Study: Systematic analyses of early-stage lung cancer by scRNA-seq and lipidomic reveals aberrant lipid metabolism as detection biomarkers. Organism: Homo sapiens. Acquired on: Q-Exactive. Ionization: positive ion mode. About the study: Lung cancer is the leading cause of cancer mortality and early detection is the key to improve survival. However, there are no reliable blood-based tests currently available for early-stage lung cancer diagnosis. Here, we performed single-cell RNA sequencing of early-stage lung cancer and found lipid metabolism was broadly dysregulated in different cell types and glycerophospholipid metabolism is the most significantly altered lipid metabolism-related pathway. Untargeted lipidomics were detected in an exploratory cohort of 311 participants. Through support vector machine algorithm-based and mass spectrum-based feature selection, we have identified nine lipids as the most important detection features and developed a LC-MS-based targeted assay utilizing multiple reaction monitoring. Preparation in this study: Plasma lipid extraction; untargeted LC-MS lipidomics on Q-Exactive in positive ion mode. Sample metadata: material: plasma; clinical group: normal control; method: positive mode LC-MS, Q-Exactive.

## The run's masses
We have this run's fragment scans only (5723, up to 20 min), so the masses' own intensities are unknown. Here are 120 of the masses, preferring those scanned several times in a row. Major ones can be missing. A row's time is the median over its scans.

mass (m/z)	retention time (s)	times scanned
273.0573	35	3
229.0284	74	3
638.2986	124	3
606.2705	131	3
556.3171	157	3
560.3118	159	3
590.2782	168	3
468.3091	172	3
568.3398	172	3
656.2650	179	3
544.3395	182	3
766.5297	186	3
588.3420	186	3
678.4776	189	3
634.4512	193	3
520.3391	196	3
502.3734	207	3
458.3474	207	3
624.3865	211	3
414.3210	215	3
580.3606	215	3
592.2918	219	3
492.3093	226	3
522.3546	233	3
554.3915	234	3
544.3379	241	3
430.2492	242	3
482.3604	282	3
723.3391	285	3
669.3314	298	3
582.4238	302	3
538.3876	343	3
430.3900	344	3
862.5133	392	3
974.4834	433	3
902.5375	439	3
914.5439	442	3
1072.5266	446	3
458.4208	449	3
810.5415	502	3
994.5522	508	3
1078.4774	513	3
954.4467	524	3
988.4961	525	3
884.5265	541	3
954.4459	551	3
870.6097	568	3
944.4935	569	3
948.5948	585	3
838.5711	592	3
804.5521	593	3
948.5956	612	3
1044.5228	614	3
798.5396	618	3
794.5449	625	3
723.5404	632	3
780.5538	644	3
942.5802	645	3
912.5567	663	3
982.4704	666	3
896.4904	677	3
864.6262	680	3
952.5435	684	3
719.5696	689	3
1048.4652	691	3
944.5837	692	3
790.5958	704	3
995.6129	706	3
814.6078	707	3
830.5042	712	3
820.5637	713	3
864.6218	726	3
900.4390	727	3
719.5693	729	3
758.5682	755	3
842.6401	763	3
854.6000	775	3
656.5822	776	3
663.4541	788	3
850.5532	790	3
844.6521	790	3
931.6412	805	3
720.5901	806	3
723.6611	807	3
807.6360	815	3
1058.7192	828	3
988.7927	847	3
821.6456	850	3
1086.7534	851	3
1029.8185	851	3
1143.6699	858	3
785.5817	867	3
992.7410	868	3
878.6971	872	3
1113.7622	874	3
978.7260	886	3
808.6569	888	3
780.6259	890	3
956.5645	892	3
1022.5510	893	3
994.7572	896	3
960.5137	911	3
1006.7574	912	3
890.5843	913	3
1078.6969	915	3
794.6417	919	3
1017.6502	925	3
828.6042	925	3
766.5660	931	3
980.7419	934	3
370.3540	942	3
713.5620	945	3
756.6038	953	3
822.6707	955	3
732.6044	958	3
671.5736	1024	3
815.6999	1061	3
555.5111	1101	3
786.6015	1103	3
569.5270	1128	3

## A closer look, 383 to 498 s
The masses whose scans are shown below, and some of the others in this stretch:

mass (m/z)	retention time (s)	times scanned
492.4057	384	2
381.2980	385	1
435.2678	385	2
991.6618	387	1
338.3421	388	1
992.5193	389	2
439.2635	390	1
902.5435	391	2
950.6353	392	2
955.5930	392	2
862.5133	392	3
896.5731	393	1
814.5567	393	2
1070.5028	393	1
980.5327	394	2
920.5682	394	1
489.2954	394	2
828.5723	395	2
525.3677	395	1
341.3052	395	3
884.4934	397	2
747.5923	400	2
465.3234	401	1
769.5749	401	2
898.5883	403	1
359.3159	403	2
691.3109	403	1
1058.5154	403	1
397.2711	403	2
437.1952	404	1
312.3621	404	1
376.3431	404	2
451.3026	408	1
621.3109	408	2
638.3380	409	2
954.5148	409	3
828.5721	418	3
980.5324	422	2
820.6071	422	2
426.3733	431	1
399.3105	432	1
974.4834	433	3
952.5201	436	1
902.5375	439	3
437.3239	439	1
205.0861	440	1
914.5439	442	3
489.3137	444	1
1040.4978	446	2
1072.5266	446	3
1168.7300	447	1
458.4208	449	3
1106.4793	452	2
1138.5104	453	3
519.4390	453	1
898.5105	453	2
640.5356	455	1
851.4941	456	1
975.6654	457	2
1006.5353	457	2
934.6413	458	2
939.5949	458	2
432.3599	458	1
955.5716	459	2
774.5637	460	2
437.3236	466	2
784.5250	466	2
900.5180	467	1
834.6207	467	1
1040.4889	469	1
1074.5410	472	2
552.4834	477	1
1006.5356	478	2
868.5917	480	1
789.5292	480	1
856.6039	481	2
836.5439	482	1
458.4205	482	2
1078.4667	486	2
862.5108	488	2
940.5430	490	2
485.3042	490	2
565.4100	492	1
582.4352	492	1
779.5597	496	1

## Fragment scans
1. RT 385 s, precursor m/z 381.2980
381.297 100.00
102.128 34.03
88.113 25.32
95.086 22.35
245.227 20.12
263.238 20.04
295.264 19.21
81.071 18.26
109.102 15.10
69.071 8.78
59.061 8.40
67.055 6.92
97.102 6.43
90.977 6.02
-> C21H42NaO4+; most likely C21H42O4 as [M+Na]+. No structure assigned. Estimated probability 0.75.
Peaks:
67.055: C5H7+
69.071: C5H9+
81.071: C6H9+
95.086: C7H11+
97.102: C7H13+
109.102: C8H13+
245.227: C18H29+
263.238: C18H31O+
381.297: C21H42NaO4+ precursor

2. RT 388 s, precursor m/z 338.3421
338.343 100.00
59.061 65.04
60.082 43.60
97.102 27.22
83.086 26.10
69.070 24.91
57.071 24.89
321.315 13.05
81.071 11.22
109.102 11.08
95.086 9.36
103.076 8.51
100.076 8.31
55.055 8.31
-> C22H44NO+; most likely C22H43NO as [M+H]+. No structure assigned. Estimated probability 0.80.
Peaks:
55.055: C4H7+
57.071: C4H9+
60.082: C3H10N+
69.070: C5H9+
81.071: C6H9+
83.086: C6H11+
95.086: C7H11+
97.102: C7H13+
100.076: C5H10NO+
109.102: C8H13+
321.315: C22H41O+
338.343: C22H44NO+ precursor

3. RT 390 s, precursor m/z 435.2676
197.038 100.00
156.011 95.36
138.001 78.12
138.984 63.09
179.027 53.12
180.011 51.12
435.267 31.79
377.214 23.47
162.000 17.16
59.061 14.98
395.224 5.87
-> Small ions: 59.061 C2H7N2+. Formula candidates: C24H39N2O3S+ 0.20.

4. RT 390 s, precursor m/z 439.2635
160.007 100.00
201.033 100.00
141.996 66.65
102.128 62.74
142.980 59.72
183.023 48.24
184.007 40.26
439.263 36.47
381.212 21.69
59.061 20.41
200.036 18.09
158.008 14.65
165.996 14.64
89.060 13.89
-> Small ions: 102.128 C6H16N+, 89.060 C4H9O2+, 59.061 C2H7N2+.

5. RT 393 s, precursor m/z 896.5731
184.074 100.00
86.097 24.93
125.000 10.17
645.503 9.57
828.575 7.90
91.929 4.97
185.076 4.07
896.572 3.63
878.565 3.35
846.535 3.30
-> Tentatively the lipid PC 44:11;O (C52H82NO9P, [M+H]+). This scan alone may not settle the call. Estimated probability 0.67.
Peaks:
86.097: C5H12N+
125.000: C2H6O4P+
645.503: C40H70O4P+

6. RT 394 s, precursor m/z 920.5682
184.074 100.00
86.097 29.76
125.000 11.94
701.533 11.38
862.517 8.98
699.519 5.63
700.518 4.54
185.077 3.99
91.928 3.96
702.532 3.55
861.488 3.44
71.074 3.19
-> Ion formula probably C50H83NO12P+. Estimated probability 0.61. Likely class: Glycerophospholipids.
Structure candidates, most likely first:
CCC=CCC=CCC=CCC=CCC=CCC=CCCC(=O)OCC(COP(=O)(O)OCC[N+](C)(C)C)OC(=O)CCCC=CCC1C(O)CC(O)OC1C=CC(O)CCCCC as [M+H]+, p=5%
CCC=CCC=CCC=CCC=CCC=CCC=CCCC(=O)OCC(COP(=O)(O)OCC[N+](C)(C)C)OC(=O)CCCCC(=O)CC1C(O)CC(O)C1C=CC(O)CCCCC as [M+H]+, p=4%
CCC=CCC=CCC=CCC=CCC=CCC=CCCC(=O)OC(COC(=O)CCCC=CCC1C(O)CC(O)OC1C=CC(O)CCCCC)COP(=O)([O-])OCC[N+](C)(C)C as [M+H]+, p=3%
other, p=88%
Peaks:
86.097: C5H12N+
125.000: C2H6O4P+

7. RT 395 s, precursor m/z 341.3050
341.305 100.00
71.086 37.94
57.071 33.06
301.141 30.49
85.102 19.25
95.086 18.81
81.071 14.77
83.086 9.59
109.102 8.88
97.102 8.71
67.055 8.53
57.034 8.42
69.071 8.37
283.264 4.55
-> Ion formula probably C21H41O3+. Estimated probability 0.79.
Peaks:
57.034: C3H5O+
57.071: C4H9+
67.055: C5H7+
69.071: C5H9+
71.086: C5H11+
81.071: C6H9+
83.086: C6H11+
85.102: C6H13+
95.086: C7H11+
97.102: C7H13+
109.102: C8H13+
283.264: C18H35O2+
341.305: C21H41O3+ precursor

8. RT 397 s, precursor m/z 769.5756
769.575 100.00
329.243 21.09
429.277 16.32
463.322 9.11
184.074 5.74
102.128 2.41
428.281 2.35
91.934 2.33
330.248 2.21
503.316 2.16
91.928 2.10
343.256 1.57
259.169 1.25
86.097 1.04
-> Ion formula probably C44H82O8P+. This ion alone may not settle the call. Estimated probability 0.55.
Peaks:
259.169: C17H23O2+
429.277: C23H42O5P+
463.322: C24H48O6P+
503.316: C26H48O7P+
769.575: C44H82O8P+ precursor

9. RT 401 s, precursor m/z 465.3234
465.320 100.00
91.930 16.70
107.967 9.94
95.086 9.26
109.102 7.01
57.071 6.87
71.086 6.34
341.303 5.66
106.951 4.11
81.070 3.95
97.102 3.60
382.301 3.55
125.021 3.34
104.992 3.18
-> Small ions: 109.102 C8H13+, 97.102 C7H13+, 95.086 C7H11+, 81.070 C6H9+, 71.086 C5H11+, 57.071 C4H9+.

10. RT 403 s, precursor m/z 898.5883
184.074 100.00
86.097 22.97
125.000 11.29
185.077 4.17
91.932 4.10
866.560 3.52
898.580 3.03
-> Probably PC 44:10;O, C52H84NO9P, as [M+H]+. Estimated probability 0.84.
Peaks:
86.097: C5H12N+
125.000: C2H6O4P+

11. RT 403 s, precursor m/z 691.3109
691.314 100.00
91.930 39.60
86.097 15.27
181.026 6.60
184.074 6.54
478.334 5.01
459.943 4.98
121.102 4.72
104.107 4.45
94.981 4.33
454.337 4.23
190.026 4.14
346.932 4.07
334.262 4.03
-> Small ions: 121.102 C9H13+, 104.107 C5H14NO+, 86.097 C5H12N+.

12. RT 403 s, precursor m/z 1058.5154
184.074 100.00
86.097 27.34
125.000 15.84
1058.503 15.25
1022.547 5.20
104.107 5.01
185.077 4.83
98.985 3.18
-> Small ions: 104.107 C5H14NO+, 86.097 C5H12N+.

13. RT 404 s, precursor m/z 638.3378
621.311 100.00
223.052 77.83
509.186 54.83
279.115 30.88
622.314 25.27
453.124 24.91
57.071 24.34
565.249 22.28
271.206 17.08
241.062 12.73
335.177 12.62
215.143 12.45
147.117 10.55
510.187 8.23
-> [M+NH4]+ of C33H50O7P2; best candidate, uncertain: CC(C)(C)c1ccc(OP2OCC3(CO2)COP(=O)(Oc2ccc(C(C)(C)C)cc2C(C)(C)C)OC3)c(C(C)(C)C)c1. Estimated probability 0.55.
Structure candidates for C33H50O7P2 [M+NH4]+, most likely first:
CC(C)(C)c1ccc(OP2OCC3(CO2)COP(=O)(Oc2ccc(C(C)(C)C)cc2C(C)(C)C)OC3)c(C(C)(C)C)c1, p=55%
other, p=45%
Peaks:
57.071: C4H9+
147.117: C11H15+
215.143: C15H19O+
223.052: C11H12O3P+
241.062: C11H14O4P+
271.206: C19H27O+
453.124: C21H27O7P2+
509.186: C25H35O7P2+
565.249: C29H43O7P2+
621.311: C33H51O7P2+

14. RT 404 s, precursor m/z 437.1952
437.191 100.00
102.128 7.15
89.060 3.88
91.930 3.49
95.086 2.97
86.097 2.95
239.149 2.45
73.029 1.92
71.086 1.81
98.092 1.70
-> Small ions: 102.128 C6H16N+, 95.086 C7H11+, 89.060 C4H9O2+, 86.097 C5H12N+, 73.029 C3H5O2+, 71.086 C5H11+. Commonly read as 89.060 (polyethylene glycol unit), 86.097 (leucine or isoleucine immonium), though other structures fit.

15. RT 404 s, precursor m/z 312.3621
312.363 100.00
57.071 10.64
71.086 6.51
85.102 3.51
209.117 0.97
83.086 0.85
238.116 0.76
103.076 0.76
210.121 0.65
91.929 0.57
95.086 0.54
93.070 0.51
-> Ion formula probably C21H46N+. Estimated probability 0.76.
Peaks:
57.071: C4H9+
71.086: C5H11+
83.086: C6H11+
85.102: C6H13+
312.363: C21H46N+ precursor

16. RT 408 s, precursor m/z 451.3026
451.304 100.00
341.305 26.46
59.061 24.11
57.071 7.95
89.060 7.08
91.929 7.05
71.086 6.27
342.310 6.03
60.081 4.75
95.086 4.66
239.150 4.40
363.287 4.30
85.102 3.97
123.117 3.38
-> Ion formula probably C24H44NaO6+.
Peaks:
57.071: C4H9+
71.086: C5H11+
85.102: C6H13+
95.086: C7H11+
123.117: C9H15+
239.150: C10H23O6+
341.305: C21H41O3+
363.287: C21H40NaO3+
451.304: C24H44NaO6+ precursor

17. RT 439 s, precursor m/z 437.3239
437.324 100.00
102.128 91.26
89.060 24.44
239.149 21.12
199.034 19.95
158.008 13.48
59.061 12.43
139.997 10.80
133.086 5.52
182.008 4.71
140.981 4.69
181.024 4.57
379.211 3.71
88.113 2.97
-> Small ions: 102.128 C6H16N+, 89.060 C4H9O2+, 59.061 C2H7N2+. Commonly read as 89.060 (polyethylene glycol unit), though other structures fit.

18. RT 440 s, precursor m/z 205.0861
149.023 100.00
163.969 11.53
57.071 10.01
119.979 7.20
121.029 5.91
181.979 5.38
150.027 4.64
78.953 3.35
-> Tentatively Monobutyl phthalate, CCCCOC(=O)c1ccccc1C(=O)O or a related isomer (C12H14O4, [M+H-H2O]+). Estimated probability 0.55. Likely class: Benzene and substituted derivatives.
Structure candidates for C12H14O4 [M+H-H2O]+, most likely first:
Monobutyl phthalate, CCCCOC(=O)c1ccccc1C(=O)O, p=21%
other, p=79%
Peaks:
57.071: C4H9+
121.029: C7H5O2+
149.023: C8H5O3+

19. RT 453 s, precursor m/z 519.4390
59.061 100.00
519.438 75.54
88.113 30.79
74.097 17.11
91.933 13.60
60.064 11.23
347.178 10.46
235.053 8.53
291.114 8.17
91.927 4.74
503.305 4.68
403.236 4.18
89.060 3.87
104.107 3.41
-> The ion is C31H60NaO4+. This ion alone may not settle the call. Some main peaks are unassigned, so the spectrum may be mixed.

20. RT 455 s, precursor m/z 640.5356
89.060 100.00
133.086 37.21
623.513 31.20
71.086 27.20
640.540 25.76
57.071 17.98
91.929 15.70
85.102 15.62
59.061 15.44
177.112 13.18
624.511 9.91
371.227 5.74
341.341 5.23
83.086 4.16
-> Tentatively CCCCCCCCCCCCCCCCCCOCCOCCOCCOCCOCCOCCOCCOCCO or a related isomer (C34H70O9, [M+NH4]+). Estimated probability 0.61. Likely class: Organooxygen compounds.
Peaks:
57.071: C4H9+
71.086: C5H11+
83.086: C6H11+
85.102: C6H13+
341.341: C22H45O2+
371.227: C16H35O9+
623.513: C34H71O9+
624.511: C33H70NO9+
640.540: C34H74NO9+ precursor

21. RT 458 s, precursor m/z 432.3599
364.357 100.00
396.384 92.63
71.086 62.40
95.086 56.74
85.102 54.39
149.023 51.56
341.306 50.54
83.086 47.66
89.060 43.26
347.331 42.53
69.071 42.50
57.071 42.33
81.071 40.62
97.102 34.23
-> Precursor loses HCl to 396.384. Small ions: 97.102 C7H13+, 95.086 C7H11+, 89.060 C4H9O2+, 85.102 C6H13+, 83.086 C6H11+, 81.071 C6H9+, 71.086 C5H11+, 69.071 C5H9+, 57.071 C4H9+. Commonly read as 89.060 (polyethylene glycol unit), though other structures fit.

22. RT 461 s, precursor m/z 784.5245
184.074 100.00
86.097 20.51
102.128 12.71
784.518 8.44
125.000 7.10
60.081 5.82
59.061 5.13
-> Small ions: 102.128 C6H16N+, 86.097 C5H12N+, 60.081 C3H10N+, 59.061 C2H7N2+.

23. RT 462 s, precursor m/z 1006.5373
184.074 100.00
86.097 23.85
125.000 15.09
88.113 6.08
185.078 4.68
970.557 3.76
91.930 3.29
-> Small ions: 88.113 C5H14N+, 86.097 C5H12N+.

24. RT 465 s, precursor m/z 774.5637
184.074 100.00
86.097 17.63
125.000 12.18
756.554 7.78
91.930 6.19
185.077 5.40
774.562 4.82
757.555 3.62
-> C42H81NO9P+; most likely C42H80NO9P as [M+H]+. No structure assigned. Estimated probability 0.86. Likely class: Glycerophospholipids.
Peaks:
86.097: C5H12N+
125.000: C2H6O4P+
756.554: C42H79NO8P+
774.562: C42H81NO9P+ precursor

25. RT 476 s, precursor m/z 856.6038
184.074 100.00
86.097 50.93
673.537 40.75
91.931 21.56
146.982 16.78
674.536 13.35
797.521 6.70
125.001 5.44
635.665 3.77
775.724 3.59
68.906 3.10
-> Ion formula probably C45H88NNaO10P+. Estimated probability 0.82. Likely class: Glycerophospholipids. This ion alone may not settle the call.
Peaks:
86.097: C5H12N+
146.982: C2H5NaO4P+
674.536: C39H73NNaO6+

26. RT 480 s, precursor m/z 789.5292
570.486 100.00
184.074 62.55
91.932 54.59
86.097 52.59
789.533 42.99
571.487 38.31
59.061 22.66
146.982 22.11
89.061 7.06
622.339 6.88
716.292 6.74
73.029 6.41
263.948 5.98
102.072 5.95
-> Small ions: 89.061 C4H9O2+, 86.097 C5H12N+, 73.029 C3H5O2+, 59.061 C2H7N2+.

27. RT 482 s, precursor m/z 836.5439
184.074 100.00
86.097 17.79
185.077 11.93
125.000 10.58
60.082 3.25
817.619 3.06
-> Ion formula probably C46H79NO10P+. This spectrum alone may not be enough to confirm it. Estimated probability 0.53.
Peaks:
125.000: C2H6O4P+

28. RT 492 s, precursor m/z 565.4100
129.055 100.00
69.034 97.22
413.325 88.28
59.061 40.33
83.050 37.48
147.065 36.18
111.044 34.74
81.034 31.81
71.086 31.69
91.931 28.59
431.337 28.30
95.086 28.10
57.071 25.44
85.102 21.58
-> C33H57O7+; most likely C33H56O7 as [M+H]+. No structure assigned. Estimated probability 0.82.
Peaks:
57.071: C4H9+
69.034: C4H5O+
71.086: C5H11+
81.034: C5H5O+
83.050: C5H7O+
85.102: C6H13+
95.086: C7H11+
111.044: C6H7O2+
129.055: C6H9O3+
147.065: C6H11O4+
431.337: C24H47O6+

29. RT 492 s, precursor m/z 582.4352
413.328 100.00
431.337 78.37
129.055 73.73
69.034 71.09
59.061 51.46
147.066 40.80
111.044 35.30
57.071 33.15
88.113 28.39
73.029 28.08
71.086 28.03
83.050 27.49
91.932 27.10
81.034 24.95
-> Comes out with scan 28, and the two masses fit one molecule, C33H56O7, as [M+H]+ there and [M+NH4]+ here. That would make the ion C33H60NO7+.
Peaks:
57.071: C4H9+
69.034: C4H5O+
71.086: C5H11+
73.029: C3H5O2+
81.034: C5H5O+
83.050: C5H7O+
111.044: C6H7O2+
129.055: C6H9O3+
147.066: C6H11O4+
413.328: C24H45O5+
431.337: C24H47O6+

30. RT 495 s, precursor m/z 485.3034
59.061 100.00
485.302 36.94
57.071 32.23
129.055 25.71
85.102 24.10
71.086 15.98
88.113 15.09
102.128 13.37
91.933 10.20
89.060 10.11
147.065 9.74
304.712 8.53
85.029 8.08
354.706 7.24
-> Small ions: 102.128 C6H16N+, 89.060 C4H9O2+, 88.113 C5H14N+, 85.102 C6H13+, 85.029 C4H5O2+, 71.086 C5H11+, 59.061 C2H7N2+, 57.071 C4H9+. Formula candidates: C25H45N2O5S+ 0.11.

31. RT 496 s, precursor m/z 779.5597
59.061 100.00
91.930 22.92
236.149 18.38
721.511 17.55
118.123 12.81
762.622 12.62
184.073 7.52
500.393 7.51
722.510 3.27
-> Small ions: 118.123 C6H16NO+, 59.061 C2H7N2+.

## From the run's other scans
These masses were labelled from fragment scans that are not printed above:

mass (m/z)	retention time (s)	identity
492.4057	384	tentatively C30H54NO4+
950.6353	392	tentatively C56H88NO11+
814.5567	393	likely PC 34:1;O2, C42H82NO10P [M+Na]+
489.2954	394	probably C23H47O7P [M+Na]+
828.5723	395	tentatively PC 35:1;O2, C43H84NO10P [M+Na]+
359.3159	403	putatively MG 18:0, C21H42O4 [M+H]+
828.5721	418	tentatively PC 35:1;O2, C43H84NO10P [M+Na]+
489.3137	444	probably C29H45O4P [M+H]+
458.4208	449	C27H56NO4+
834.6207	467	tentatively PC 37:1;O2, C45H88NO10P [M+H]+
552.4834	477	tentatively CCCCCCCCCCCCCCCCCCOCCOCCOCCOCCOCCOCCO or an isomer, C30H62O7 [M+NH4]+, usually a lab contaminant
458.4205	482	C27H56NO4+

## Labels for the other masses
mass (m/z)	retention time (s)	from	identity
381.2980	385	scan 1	probably C21H42O4 [M+Na]+
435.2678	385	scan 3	unknown
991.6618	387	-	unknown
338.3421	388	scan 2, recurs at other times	probably C22H43NO [M+H]+ (perhaps background, or a peak's tail)
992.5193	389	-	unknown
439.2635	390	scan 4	unknown
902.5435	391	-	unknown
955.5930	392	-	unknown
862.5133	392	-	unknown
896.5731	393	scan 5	tentatively PC 44:11;O, C52H82NO9P [M+H]+
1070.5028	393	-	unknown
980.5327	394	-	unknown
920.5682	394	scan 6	tentatively C50H83NO12P+
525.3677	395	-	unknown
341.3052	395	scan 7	tentatively C21H41O3+
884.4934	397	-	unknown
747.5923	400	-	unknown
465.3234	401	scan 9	unknown
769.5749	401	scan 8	tentatively C44H82O8P+
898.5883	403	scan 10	likely PC 44:10;O, C52H84NO9P [M+H]+
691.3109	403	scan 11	unknown
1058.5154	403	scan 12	unknown
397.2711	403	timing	probably [M+K]+ of the molecule that gives 359.3159 (putatively MG 18:0)
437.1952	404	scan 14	unknown
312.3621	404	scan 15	tentatively C21H46N+
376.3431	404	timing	probably [M+NH4]+ of the molecule that gives 359.3159 (putatively MG 18:0)
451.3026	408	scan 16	tentatively C24H44NaO6+
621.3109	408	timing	probably [M+H]+ of the molecule that gives 638.3380 (C33H50O7P2), usually a lab contaminant
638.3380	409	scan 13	tentatively CC(C)(C)c1ccc(OP2OCC3(CO2)COP(=O)(Oc2ccc(C(C)(C)C)cc2C(C)(C)C)OC3)c(C(C)(C)C)c1, C33H50O7P2 [M+NH4]+, usually a lab contaminant
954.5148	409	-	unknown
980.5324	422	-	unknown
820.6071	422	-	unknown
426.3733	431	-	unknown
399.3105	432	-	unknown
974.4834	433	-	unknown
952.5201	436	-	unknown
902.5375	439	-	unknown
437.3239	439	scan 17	unknown
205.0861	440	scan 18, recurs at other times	tentatively Monobutyl phthalate or an isomer, C12H14O4 [M+H-H2O]+, usually a lab contaminant (perhaps background, or a peak's tail)
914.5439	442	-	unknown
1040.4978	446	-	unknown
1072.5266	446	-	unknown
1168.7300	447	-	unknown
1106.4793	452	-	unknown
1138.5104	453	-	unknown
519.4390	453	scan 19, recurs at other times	probably C31H60NaO4+ (the spectrum may be mixed) (perhaps background, or a peak's tail)
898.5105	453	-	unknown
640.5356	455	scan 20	tentatively CCCCCCCCCCCCCCCCCCOCCOCCOCCOCCOCCOCCOCCOCCO or an isomer, C34H70O9 [M+NH4]+, usually a lab contaminant
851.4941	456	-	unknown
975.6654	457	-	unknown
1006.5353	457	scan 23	unknown
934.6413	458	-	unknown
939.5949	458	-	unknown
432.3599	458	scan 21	unknown
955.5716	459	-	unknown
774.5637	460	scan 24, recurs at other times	probably C42H80NO9P [M+H]+ (perhaps background, or a peak's tail)
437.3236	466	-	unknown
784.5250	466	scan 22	unknown
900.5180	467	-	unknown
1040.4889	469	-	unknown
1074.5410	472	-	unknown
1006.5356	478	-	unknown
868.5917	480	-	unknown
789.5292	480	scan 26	unknown
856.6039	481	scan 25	tentatively C45H88NNaO10P+
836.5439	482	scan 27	tentatively C46H79NO10P+
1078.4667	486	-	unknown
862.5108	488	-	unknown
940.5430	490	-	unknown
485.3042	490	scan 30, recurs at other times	unknown (perhaps background, or a peak's tail)
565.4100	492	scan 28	probably C33H56O7 [M+H]+
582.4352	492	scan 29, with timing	probably [M+NH4]+ of the molecule that gives 565.4100 (C33H56O7)
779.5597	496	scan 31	unknown

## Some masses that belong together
- At 403 s, 3 masses probably come from one molecule, putatively MG 18:0 (C21H42O4): 359.3159 [M+H]+, 376.3431 [M+NH4]+ and 397.2711 [M+K]+.
- At 409 s, 2 masses probably come from one molecule, tentatively CC(C)(C)c1ccc(OP2OCC3(CO2)COP(=O)(Oc2ccc(C(C)(C)C)cc2C(C)(C)C)OC3)c(C(C)(C)C)c1 (C33H50O7P2), usually a lab contaminant: 638.3380 [M+NH4]+ and 621.3109 [M+H]+.
- At 492 s, 2 masses probably come from one molecule, C33H56O7: 565.4100 [M+H]+ and 582.4352 [M+NH4]+.